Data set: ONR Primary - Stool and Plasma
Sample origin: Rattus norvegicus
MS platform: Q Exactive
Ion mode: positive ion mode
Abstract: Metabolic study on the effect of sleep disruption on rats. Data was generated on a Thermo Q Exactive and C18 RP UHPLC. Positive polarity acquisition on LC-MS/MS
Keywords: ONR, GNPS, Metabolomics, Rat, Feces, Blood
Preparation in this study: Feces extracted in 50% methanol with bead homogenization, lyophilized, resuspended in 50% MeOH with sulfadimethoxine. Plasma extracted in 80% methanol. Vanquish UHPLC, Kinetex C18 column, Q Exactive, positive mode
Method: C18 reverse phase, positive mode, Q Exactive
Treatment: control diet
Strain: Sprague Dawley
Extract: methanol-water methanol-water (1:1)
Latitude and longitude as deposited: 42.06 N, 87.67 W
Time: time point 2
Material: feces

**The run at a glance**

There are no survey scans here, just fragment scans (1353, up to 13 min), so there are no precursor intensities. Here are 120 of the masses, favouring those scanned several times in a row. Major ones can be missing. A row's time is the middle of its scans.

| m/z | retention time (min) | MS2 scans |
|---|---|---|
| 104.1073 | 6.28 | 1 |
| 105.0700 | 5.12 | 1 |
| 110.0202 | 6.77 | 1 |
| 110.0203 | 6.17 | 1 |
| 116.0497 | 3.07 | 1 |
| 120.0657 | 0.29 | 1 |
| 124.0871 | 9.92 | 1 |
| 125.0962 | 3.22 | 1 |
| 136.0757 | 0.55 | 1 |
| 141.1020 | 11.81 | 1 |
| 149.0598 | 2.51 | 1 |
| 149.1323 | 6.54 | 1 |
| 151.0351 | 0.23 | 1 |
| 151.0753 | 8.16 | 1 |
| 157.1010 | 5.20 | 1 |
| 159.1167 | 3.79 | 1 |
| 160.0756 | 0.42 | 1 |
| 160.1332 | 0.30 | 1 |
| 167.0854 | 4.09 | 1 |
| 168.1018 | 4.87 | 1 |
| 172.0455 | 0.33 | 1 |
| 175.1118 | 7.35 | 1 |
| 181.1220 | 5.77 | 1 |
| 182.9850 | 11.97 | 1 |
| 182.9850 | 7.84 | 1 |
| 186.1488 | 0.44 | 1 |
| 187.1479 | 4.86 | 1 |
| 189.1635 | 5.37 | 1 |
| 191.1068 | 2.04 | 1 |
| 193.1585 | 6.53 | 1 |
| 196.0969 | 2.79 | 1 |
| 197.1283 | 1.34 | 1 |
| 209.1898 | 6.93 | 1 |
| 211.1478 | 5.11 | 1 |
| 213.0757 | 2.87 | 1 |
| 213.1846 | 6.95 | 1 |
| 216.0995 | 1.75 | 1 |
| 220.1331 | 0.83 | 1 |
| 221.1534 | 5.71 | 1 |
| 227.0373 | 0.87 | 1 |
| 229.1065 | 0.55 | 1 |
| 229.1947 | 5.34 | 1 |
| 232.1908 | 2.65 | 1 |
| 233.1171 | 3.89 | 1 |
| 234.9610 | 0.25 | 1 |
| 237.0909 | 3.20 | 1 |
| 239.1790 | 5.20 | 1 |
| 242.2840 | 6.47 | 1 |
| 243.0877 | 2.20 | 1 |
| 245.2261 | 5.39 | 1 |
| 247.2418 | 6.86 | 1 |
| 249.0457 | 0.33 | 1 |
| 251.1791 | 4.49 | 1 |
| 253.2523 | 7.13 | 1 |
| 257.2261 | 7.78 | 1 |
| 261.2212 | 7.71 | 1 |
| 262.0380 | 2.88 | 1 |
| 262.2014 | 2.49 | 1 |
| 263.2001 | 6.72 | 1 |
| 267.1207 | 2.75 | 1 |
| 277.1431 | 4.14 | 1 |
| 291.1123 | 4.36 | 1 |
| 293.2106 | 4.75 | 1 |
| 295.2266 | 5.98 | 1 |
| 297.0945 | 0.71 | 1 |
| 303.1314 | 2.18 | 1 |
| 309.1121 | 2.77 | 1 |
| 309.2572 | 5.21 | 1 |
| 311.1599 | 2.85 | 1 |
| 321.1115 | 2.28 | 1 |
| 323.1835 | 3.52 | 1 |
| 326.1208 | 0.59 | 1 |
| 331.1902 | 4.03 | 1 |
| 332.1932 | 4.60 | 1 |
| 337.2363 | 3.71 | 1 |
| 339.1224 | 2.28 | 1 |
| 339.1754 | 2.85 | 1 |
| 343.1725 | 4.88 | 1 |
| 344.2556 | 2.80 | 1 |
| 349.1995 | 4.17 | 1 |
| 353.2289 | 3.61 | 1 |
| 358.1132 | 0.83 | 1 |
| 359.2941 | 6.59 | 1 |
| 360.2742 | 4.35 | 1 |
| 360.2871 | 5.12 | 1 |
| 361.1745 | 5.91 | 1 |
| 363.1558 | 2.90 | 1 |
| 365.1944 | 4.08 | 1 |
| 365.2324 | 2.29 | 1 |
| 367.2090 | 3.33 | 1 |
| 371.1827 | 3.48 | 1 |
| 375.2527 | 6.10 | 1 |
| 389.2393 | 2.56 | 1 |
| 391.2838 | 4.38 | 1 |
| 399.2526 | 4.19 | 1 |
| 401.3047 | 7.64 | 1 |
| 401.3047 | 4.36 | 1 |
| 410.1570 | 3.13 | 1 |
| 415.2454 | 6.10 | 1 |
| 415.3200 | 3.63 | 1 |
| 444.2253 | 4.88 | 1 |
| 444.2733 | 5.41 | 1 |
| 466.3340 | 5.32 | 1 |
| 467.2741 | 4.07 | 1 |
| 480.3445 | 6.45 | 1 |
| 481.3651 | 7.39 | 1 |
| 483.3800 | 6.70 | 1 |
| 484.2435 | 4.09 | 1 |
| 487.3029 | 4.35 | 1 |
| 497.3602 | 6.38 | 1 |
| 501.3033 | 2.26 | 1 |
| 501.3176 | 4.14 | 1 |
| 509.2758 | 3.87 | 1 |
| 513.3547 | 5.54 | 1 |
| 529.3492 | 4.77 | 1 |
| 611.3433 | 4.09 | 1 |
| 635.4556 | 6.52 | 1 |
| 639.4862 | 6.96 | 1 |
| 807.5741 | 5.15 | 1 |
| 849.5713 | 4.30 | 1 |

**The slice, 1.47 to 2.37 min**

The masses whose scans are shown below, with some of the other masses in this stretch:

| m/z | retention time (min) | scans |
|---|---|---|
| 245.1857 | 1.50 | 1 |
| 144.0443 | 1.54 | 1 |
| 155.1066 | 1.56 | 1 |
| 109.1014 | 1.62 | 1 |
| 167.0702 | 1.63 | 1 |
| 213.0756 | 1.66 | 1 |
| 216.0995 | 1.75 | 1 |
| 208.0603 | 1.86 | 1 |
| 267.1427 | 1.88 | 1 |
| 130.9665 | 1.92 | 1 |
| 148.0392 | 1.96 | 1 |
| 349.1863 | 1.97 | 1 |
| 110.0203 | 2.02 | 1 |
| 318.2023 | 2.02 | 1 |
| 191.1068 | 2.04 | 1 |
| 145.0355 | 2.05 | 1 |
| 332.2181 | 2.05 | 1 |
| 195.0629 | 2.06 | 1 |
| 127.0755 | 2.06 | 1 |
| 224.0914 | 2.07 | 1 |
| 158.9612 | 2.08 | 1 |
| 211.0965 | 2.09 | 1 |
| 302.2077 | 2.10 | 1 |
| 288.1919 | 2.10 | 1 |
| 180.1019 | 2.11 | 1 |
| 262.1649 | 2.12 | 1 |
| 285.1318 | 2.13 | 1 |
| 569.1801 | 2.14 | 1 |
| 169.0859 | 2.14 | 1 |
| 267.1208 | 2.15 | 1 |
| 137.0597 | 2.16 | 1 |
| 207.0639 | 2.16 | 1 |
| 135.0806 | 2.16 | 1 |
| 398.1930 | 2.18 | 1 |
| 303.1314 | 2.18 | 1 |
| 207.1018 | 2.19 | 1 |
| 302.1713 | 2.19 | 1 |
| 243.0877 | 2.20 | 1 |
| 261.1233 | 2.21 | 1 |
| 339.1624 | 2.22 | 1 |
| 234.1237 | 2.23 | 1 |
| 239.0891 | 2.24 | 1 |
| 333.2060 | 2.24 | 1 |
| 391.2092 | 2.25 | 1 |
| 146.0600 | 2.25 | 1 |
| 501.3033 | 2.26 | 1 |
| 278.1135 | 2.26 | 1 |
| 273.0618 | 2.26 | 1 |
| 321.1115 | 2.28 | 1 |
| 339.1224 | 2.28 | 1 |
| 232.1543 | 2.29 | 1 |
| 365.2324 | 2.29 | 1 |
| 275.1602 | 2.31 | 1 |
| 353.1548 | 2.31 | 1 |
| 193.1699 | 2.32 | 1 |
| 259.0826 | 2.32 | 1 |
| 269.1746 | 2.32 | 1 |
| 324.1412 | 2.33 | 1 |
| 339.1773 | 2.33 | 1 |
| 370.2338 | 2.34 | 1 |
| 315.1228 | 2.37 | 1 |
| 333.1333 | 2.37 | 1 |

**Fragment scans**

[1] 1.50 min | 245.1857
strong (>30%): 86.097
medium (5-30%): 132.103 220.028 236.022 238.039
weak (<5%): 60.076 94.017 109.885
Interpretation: C12H25N2O3+; most likely C12H24N2O3 as [M+H]+. No structure assigned. Estimated probability 0.95. Likely class: Carboxylic acids and derivatives.
Peaks: 86.097 C5H12N+; 132.103 C6H14NO2+
Candidates for C12H24N2O3 [M+H]+, with the chance of each: Isoleucylisoleucine, CCC(C)C(N)C(=O)NC(C(=O)O)C(C)CC 0.08; H-Leu-Ile-OH, CCC(C)C(NC(=O)C(N)CC(C)C)C(=O)O 0.05; Leucylleucine, CC(C)CC(N)C(=O)NC(CC(C)C)C(=O)O 0.05; H-Ile-Leu-OH, CCC(C)C(N)C(=O)NC(CC(C)C)C(=O)O 0.04; none of these 0.78

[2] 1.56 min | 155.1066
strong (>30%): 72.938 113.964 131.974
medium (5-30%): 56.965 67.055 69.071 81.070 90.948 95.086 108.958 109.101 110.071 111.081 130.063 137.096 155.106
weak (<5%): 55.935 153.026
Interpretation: C9H15O2+; most likely C9H14O2 as [M+H]+. No structure assigned. Some main peaks are unassigned, so the spectrum may be mixed.

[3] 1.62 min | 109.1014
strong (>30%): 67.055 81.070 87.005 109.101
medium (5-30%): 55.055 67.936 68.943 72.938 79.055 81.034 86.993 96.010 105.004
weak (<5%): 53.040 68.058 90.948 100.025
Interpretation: Composition C8H13+; not identified further. This scan alone may not settle the call. Estimated probability 0.98.
Peaks: 53.040 C4H5+ (loss of C4H8); 55.055 C4H7+ (loss of C4H6); 67.055 C5H7+ (loss of C3H6); 79.055 C6H7+ (loss of C2H6); 81.070 C6H9+ (loss of C2H4); 109.101 C8H13+ precursor

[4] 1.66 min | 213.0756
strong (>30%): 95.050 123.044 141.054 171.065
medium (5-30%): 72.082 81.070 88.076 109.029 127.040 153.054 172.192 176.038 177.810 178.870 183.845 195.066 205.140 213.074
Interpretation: C10H13O5+; most likely C10H12O5 as [M+H]+. No structure assigned. Estimated probability 0.73.
Peaks: 81.070 C6H9+; 95.050 C6H7O+; 109.029 C6H5O2+; 123.044 C7H7O2+ (loss of C3H6O3); 127.040 C6H7O3+ (loss of C4H6O2); 141.054 C7H9O3+ (loss of C3H4O2); 153.054 C8H9O3+ (loss of C2H4O2); 171.065 C8H11O4+ (loss of C2H2O); 195.066 C10H11O4+ (loss of H2O); 213.074 C10H13O5+ precursor

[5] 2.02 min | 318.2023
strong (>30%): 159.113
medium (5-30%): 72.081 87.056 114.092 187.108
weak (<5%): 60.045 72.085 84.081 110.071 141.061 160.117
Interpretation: C14H28N3O5+; most likely C14H27N3O5 as [M+H]+. No structure assigned. Estimated probability 0.99. Likely class: Carboxylic acids and derivatives.
Peaks: 60.045 C2H6NO+; 72.081 C4H10N+; 87.056 C3H7N2O+; 110.071 C5H8N3+; 114.092 C6H12NO+; 159.113 C7H15N2O2+; 187.108 C8H15N2O3+
Candidates for C14H27N3O5 [M+H]+, with the chance of each: Ser-Val-Leu, CC(C)CC(NC(=O)C(NC(=O)C(N)CO)C(C)C)C(=O)O 0.15; Ser-Val-Ile, CCC(C)C(NC(=O)C(NC(=O)C(N)CO)C(C)C)C(=O)O 0.12; none of these 0.73

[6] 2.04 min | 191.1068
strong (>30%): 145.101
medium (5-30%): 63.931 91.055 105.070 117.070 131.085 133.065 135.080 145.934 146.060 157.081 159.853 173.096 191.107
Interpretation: Composition C12H15O2+; not identified further. Possibly formed in the source. Estimated probability 1.00.
Peaks: 91.055 C7H7+; 105.070 C8H9+ (loss of C4H6O2); 117.070 C9H9+ (loss of C3H6O2); 131.085 C10H11+ (loss of C2H4O2); 133.065 C9H9O+ (loss of C3H6O); 135.080 C9H11O+ (loss of C3H4O); 145.101 C11H13+ (loss of CH2O2); 173.096 C12H13O+ (loss of H2O); 191.107 C12H15O2+ precursor

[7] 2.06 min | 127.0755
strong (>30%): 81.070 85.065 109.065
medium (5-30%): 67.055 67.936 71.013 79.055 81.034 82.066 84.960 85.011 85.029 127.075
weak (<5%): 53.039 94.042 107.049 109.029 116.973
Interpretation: Composition C7H11O2+; not identified further. Estimated probability 1.00.
Peaks: 67.055 C5H7+ (loss of C2H4O2); 71.013 C3H3O2+ (loss of C4H8); 79.055 C6H7+ (loss of CH4O2); 81.034 C5H5O+ (loss of C2H6O); 81.070 C6H9+ (loss of CH2O2); 85.029 C4H5O2+ (loss of C3H6); 85.065 C5H9O+ (loss of C2H2O); 109.065 C7H9O+ (loss of H2O); 127.075 C7H11O2+ precursor

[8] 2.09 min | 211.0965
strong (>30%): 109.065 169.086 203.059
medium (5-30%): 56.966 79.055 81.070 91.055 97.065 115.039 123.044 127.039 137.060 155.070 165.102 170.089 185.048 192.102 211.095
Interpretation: C11H15O4+; most likely C11H14O4 as [M+H]+. No structure assigned. Estimated probability 0.85.
Peaks: 79.055 C6H7+; 81.070 C6H9+; 91.055 C7H7+; 97.065 C6H9O+; 109.065 C7H9O+; 115.039 C5H7O3+ (loss of C6H8O); 123.044 C7H7O2+ (loss of C4H8O2); 127.039 C6H7O3+ (loss of C5H8O); 137.060 C8H9O2+ (loss of C3H6O2); 155.070 C8H11O3+ (loss of C3H4O); 169.086 C9H13O3+ (loss of C2H2O); 211.095 C11H15O4+ precursor

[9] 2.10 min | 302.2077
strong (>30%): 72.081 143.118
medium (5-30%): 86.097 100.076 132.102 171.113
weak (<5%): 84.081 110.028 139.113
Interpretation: C14H28N3O4+; most likely C14H27N3O4 as [M+H]+. No structure assigned. Estimated probability 0.98.
Peaks: 72.081 C4H10N+; 84.081 C5H10N+; 86.097 C5H12N+; 100.076 C5H10NO+; 132.102 C6H14NO2+; 143.118 C7H15N2O+; 171.113 C8H15N2O2+
Candidates for C14H27N3O4 [M+H]+, with the chance of each: Ala-Val-Ile, CCC(C)C(NC(=O)C(NC(=O)C(C)N)C(C)C)C(=O)O 0.18; Ala-Val-Leu, CC(C)CC(NC(=O)C(NC(=O)C(C)N)C(C)C)C(=O)O 0.12; none of these 0.70

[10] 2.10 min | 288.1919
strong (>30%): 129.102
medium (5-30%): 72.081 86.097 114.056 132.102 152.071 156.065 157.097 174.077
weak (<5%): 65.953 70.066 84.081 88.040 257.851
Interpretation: C13H26N3O4+; most likely C13H25N3O4 as [M+H]+. No structure assigned. Estimated probability 0.96. Likely class: Carboxylic acids and derivatives.
Peaks: 70.066 C4H8N+; 72.081 C4H10N+; 84.081 C5H10N+; 86.097 C5H12N+; 88.040 C3H6NO2+; 114.056 C5H8NO2+; 129.102 C6H13N2O+; 132.102 C6H14NO2+; 152.071 C8H10NO2+; 157.097 C7H13N2O2+; 174.077 C7H12NO4+
Candidates for C13H25N3O4 [M+H]+, with the chance of each: Gly-Val-Leu, CC(C)CC(NC(=O)C(NC(=O)CN)C(C)C)C(=O)O 0.32; Gly-Val-Ile, CCC(C)C(NC(=O)C(NC(=O)CN)C(C)C)C(=O)O 0.07; none of these 0.61

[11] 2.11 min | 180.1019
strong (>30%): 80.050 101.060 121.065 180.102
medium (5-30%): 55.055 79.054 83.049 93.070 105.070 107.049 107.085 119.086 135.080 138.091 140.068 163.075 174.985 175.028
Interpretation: Composition C10H14NO2+; not identified further. Possibly formed in the source. Estimated probability 0.97.
Peaks: 55.055 C4H7+; 79.054 C6H7+; 80.050 C5H6N+; 83.049 C5H7O+ (loss of C5H7NO); 93.070 C7H9+ (loss of C3H5NO2); 101.060 C5H9O2+ (loss of C5H5N); 105.070 C8H9+ (loss of C2H5NO2); 107.049 C7H7O+ (loss of C3H7NO); 107.085 C8H11+ (loss of C2H3NO2); 119.086 C9H11+ (loss of CH3NO2); 121.065 C8H9O+ (loss of C2H5NO); 135.080 C9H11O+ (loss of CH3NO); 138.091 C8H12NO+ (loss of C2H2O); 163.075 C10H11O2+ (loss of NH3); 180.102 C10H14NO2+ precursor

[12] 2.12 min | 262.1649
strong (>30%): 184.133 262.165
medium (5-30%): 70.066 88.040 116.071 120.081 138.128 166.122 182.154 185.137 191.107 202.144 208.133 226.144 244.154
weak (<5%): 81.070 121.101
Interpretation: C12H24NO5+; most likely C12H23NO5 as [M+H]+. No structure assigned. Estimated probability 0.99.
Peaks: 70.066 C4H8N+; 88.040 C3H6NO2+; 116.071 C5H10NO2+; 120.081 C8H10N+; 138.128 C9H16N+; 166.122 C10H16NO+; 182.154 C11H20NO+ (loss of CH4O4); 184.133 C10H18NO2+ (loss of C2H6O3); 191.107 C12H15O2+; 202.144 C10H20NO3+ (loss of C2H4O2); 208.133 C12H18NO2+ (loss of 3 H2O); 226.144 C12H20NO3+ (loss of 2 H2O); 244.154 C12H22NO4+ (loss of H2O); 262.165 C12H24NO5+ precursor

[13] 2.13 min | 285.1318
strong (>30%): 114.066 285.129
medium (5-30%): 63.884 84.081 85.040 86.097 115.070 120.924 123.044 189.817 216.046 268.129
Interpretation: Small ions: 123.044 C7H7O2+, 114.066 C4H8N3O+, 86.097 C5H12N+, 85.040 C3H5N2O+, 84.081 C5H10N+. No confident formula. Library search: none.

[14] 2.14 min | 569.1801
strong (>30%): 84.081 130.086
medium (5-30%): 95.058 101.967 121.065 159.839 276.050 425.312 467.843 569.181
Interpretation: Small ions: 130.086 C6H12NO2+, 121.065 C8H9O+, 84.081 C5H10N+. Commonly read as 84.081 (lysine or pipecolate immonium), though other structures fit. No confident formula. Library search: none.

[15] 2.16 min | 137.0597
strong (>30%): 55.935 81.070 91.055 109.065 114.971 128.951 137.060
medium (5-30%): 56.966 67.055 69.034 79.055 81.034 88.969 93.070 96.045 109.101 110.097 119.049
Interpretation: Composition C8H9O2+; not identified further. Estimated probability 1.00.
Peaks: 67.055 C5H7+ (loss of C3H2O2); 69.034 C4H5O+ (loss of C4H4O); 79.055 C6H7+ (loss of C2H2O2); 81.034 C5H5O+ (loss of C3H4O); 81.070 C6H9+ (loss of C2O2); 91.055 C7H7+ (loss of CH2O2); 93.070 C7H9+ (loss of CO2); 109.065 C7H9O+ (loss of CO); 119.049 C8H7O+ (loss of H2O); 137.060 C8H9O2+ precursor

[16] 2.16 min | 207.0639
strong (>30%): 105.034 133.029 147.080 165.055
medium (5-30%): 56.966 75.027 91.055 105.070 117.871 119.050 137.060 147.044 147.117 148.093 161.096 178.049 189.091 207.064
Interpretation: Mass differences fit C2H2O to 165.055, C2H4O2 to 147.044. Small ions: 137.060 C8H9O2+, 105.070 C8H9+, 91.055 C7H7+. Commonly read as 91.055 (benzyl or tropylium), though other structures fit. No confident formula. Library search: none.

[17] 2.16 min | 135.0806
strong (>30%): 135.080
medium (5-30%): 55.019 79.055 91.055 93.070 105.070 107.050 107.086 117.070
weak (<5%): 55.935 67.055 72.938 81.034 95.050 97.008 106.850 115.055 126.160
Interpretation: Composition C9H11O+; not identified further. Estimated probability 1.00.
Peaks: 55.019 C3H3O+ (loss of C6H8); 67.055 C5H7+ (loss of C4H4O); 79.055 C6H7+ (loss of C3H4O); 81.034 C5H5O+ (loss of C4H6); 91.055 C7H7+ (loss of C2H4O); 93.070 C7H9+ (loss of C2H2O); 95.050 C6H7O+ (loss of C3H4); 105.070 C8H9+ (loss of CH2O); 107.050 C7H7O+ (loss of C2H4); 107.086 C8H11+ (loss of CO); 117.070 C9H9+ (loss of H2O); 135.080 C9H11O+ precursor

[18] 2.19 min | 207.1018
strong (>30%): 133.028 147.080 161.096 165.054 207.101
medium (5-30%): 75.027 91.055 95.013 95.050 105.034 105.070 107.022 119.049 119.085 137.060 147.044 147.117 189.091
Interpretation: Composition C12H15O3+; not identified further. Estimated probability 0.98.
Peaks: 91.055 C7H7+; 95.013 C5H3O2+; 95.050 C6H7O+; 105.034 C7H5O+; 105.070 C8H9+; 119.049 C8H7O+ (loss of C4H8O2); 119.085 C9H11+ (loss of C3H4O3); 133.028 C8H5O2+ (loss of C4H10O); 137.060 C8H9O2+ (loss of C4H6O); 147.044 C9H7O2+ (loss of C3H8O); 147.080 C10H11O+ (loss of C2H4O2); 161.096 C11H13O+ (loss of CH2O2); 165.054 C9H9O3+ (loss of C3H6); 189.091 C12H13O2+ (loss of H2O); 207.101 C12H15O3+ precursor

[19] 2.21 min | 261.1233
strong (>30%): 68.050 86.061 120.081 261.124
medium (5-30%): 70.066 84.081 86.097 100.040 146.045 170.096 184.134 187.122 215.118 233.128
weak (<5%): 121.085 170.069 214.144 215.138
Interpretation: [M+H]+ of C14H16N2O3; probably cyclo(-L-Phe-D-6-Hyp), O=C1C(Cc2ccccc2)N=C(O)C2(O)CCCN12 or a near isomer. Estimated probability 0.71. Likely class: Carboxylic acids and derivatives.
Peaks: 68.050 C4H6N+; 70.066 C4H8N+; 84.081 C5H10N+; 86.061 C4H8NO+; 86.097 C5H12N+; 100.040 C4H6NO2+; 120.081 C8H10N+; 170.096 C12H12N+ (loss of C2H5NO3); 215.118 C13H15N2O+ (loss of CH2O2); 233.128 C13H17N2O2+ (loss of CO); 261.124 C14H17N2O3+ precursor

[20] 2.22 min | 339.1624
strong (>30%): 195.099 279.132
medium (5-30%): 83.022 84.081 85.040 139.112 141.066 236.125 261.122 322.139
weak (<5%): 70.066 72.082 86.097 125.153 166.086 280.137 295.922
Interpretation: Small ions: 139.112 C9H15O+, 85.040 C3H5N2O+, 84.081 C5H10N+. No confident formula. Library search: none.

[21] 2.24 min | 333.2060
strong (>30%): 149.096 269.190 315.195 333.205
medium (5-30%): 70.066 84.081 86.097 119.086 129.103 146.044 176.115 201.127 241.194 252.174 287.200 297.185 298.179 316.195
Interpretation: Mass differences fit H2O to 315.195, 2 H2O to 297.185, CH2O2 + H2O to 269.190. Small ions: 149.096 C10H13O+, 129.103 C6H13N2O+, 86.097 C5H12N+, 84.081 C5H10N+. Commonly read as 84.081 (lysine or pipecolate immonium), though other structures fit. No confident formula. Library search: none.

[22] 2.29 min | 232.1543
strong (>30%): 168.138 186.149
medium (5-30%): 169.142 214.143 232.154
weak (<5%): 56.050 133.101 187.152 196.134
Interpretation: Composition C11H22NO4+; not identified further. Estimated probability 1.00. Likely class: Carboxylic acids and derivatives.
Peaks: 56.050 C3H6N+; 168.138 C10H18NO+ (loss of CH2O2 + H2O); 186.149 C10H20NO2+ (loss of CH2O2); 196.134 C11H18NO2+ (loss of 2 H2O); 214.143 C11H20NO3+ (loss of H2O); 232.154 C11H22NO4+ precursor

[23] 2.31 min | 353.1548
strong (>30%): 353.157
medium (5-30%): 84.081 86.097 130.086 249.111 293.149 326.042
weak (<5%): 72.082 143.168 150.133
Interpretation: Small ions: 130.086 C6H12NO2+, 86.097 C5H12N+, 84.081 C5H10N+. Commonly read as 86.097 (leucine or isoleucine immonium), 84.081 (lysine or pipecolate immonium), though other structures fit. No confident formula. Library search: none.

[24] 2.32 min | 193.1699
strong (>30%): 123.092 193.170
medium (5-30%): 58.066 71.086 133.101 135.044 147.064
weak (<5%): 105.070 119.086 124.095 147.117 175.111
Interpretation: Ion formula probably C12H21N2+. Estimated probability 0.88.
Peaks: 58.066 C3H8N+; 71.086 C5H11+; 123.092 C7H11N2+ (loss of C5H10); 133.101 C10H13+ (loss of C2H8N2); 193.170 C12H21N2+ precursor

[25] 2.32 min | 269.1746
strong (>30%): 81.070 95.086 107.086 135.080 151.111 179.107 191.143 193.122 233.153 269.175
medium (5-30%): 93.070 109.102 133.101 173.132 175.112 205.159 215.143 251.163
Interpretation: Mass differences fit 2 H2O to 233.153, 3 H2O to 215.143, CH2O2 + H2O to 205.159. Small ions: 151.111 C10H15O+, 135.080 C9H11O+, 133.101 C10H13+, 109.102 C8H13+, 107.086 C8H11+, 95.086 C7H11+, 93.070 C7H9+, 81.070 C6H9+. No confident formula. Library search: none.

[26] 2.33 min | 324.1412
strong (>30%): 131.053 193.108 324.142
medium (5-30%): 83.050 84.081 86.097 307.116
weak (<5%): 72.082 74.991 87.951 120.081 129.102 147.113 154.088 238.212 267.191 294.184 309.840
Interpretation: Mass differences fit NH3 to 307.116. Small ions: 147.113 C6H15N2O2+, 129.102 C6H13N2O+, 120.081 C8H10N+, 86.097 C5H12N+. No confident formula. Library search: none.

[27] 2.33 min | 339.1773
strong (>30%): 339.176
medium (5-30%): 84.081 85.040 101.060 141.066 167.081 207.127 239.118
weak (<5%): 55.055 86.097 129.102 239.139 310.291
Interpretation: Small ions: 167.081 C8H11N2O2+, 129.102 C6H13N2O+, 101.060 C5H9O2+, 86.097 C5H12N+, 85.040 C3H5N2O+, 84.081 C5H10N+. Commonly read as 86.097 (leucine or isoleucine immonium), 84.081 (lysine or pipecolate immonium), though other structures fit. Candidate ion formulas, none certain: C14H23N6O4+ 0.33. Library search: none.

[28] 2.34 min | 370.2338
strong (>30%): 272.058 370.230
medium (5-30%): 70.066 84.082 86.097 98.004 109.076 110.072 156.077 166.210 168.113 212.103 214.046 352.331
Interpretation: Small ions: 168.113 C8H14N3O+, 156.077 C6H10N3O2+, 110.072 C5H8N3+, 109.076 C6H9N2+. Commonly read as 110.072 (histidine immonium), though other structures fit. No confident formula. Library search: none.

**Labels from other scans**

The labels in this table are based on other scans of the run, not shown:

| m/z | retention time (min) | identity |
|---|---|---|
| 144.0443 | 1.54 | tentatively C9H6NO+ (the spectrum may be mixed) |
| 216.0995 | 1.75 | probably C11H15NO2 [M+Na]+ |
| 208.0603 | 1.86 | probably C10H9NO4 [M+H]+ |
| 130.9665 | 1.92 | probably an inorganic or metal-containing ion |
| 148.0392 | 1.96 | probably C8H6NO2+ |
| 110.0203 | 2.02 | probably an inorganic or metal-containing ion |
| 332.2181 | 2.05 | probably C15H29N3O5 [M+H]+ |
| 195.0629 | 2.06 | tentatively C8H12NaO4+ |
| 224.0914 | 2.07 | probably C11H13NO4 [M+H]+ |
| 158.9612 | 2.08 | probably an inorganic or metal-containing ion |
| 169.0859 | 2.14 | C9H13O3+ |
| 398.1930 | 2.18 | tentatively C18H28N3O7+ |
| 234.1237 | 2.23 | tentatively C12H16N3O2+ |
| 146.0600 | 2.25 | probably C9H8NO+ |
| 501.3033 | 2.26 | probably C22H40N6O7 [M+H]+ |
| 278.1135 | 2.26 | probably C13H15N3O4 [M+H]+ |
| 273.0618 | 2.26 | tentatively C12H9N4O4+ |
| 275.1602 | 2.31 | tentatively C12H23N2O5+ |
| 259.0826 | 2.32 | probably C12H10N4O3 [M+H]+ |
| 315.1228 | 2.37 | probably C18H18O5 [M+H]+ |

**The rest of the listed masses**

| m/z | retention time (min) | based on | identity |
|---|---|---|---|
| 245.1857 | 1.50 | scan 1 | probably C12H24N2O3 [M+H]+ |
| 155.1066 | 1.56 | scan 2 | probably C9H14O2 [M+H]+ (the spectrum may be mixed) |
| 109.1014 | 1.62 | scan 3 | probably C8H13+ |
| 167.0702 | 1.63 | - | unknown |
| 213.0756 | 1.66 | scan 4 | probably C10H12O5 [M+H]+ |
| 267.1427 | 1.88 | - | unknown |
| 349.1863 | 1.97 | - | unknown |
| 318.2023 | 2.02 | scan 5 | probably C14H27N3O5 [M+H]+ |
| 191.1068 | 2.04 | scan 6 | C12H15O2+ |
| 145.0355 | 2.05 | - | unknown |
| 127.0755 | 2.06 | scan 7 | C7H11O2+ |
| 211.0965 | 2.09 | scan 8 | probably C11H14O4 [M+H]+ |
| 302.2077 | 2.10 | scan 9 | probably C14H27N3O4 [M+H]+ |
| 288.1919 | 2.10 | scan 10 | probably C13H25N3O4 [M+H]+ |
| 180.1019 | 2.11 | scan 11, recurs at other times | C10H14NO2+ (perhaps background, or a peak's tail) |
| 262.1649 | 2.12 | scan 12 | probably C12H23NO5 [M+H]+ |
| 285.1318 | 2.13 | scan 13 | unknown |
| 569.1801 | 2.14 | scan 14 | unknown |
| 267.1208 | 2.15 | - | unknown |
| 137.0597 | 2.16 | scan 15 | C8H9O2+ |
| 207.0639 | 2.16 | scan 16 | unknown |
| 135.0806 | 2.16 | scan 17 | C9H11O+ |
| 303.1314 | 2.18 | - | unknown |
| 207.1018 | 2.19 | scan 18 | C12H15O3+ |
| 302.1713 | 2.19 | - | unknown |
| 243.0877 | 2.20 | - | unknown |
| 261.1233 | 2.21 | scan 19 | likely cyclo(-L-Phe-D-6-Hyp) or an isomer, C14H16N2O3 [M+H]+ |
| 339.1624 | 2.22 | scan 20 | unknown |
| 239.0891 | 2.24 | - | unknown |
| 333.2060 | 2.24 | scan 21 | unknown |
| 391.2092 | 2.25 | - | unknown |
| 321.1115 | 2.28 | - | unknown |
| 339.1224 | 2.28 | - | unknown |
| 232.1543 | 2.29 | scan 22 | C11H22NO4+ |
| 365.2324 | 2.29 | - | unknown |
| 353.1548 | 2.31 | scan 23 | unknown |
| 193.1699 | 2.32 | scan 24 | tentatively C12H21N2+ |
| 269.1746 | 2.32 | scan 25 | unknown |
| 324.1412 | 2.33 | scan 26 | unknown |
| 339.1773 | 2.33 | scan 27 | unknown |
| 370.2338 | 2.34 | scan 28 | unknown |
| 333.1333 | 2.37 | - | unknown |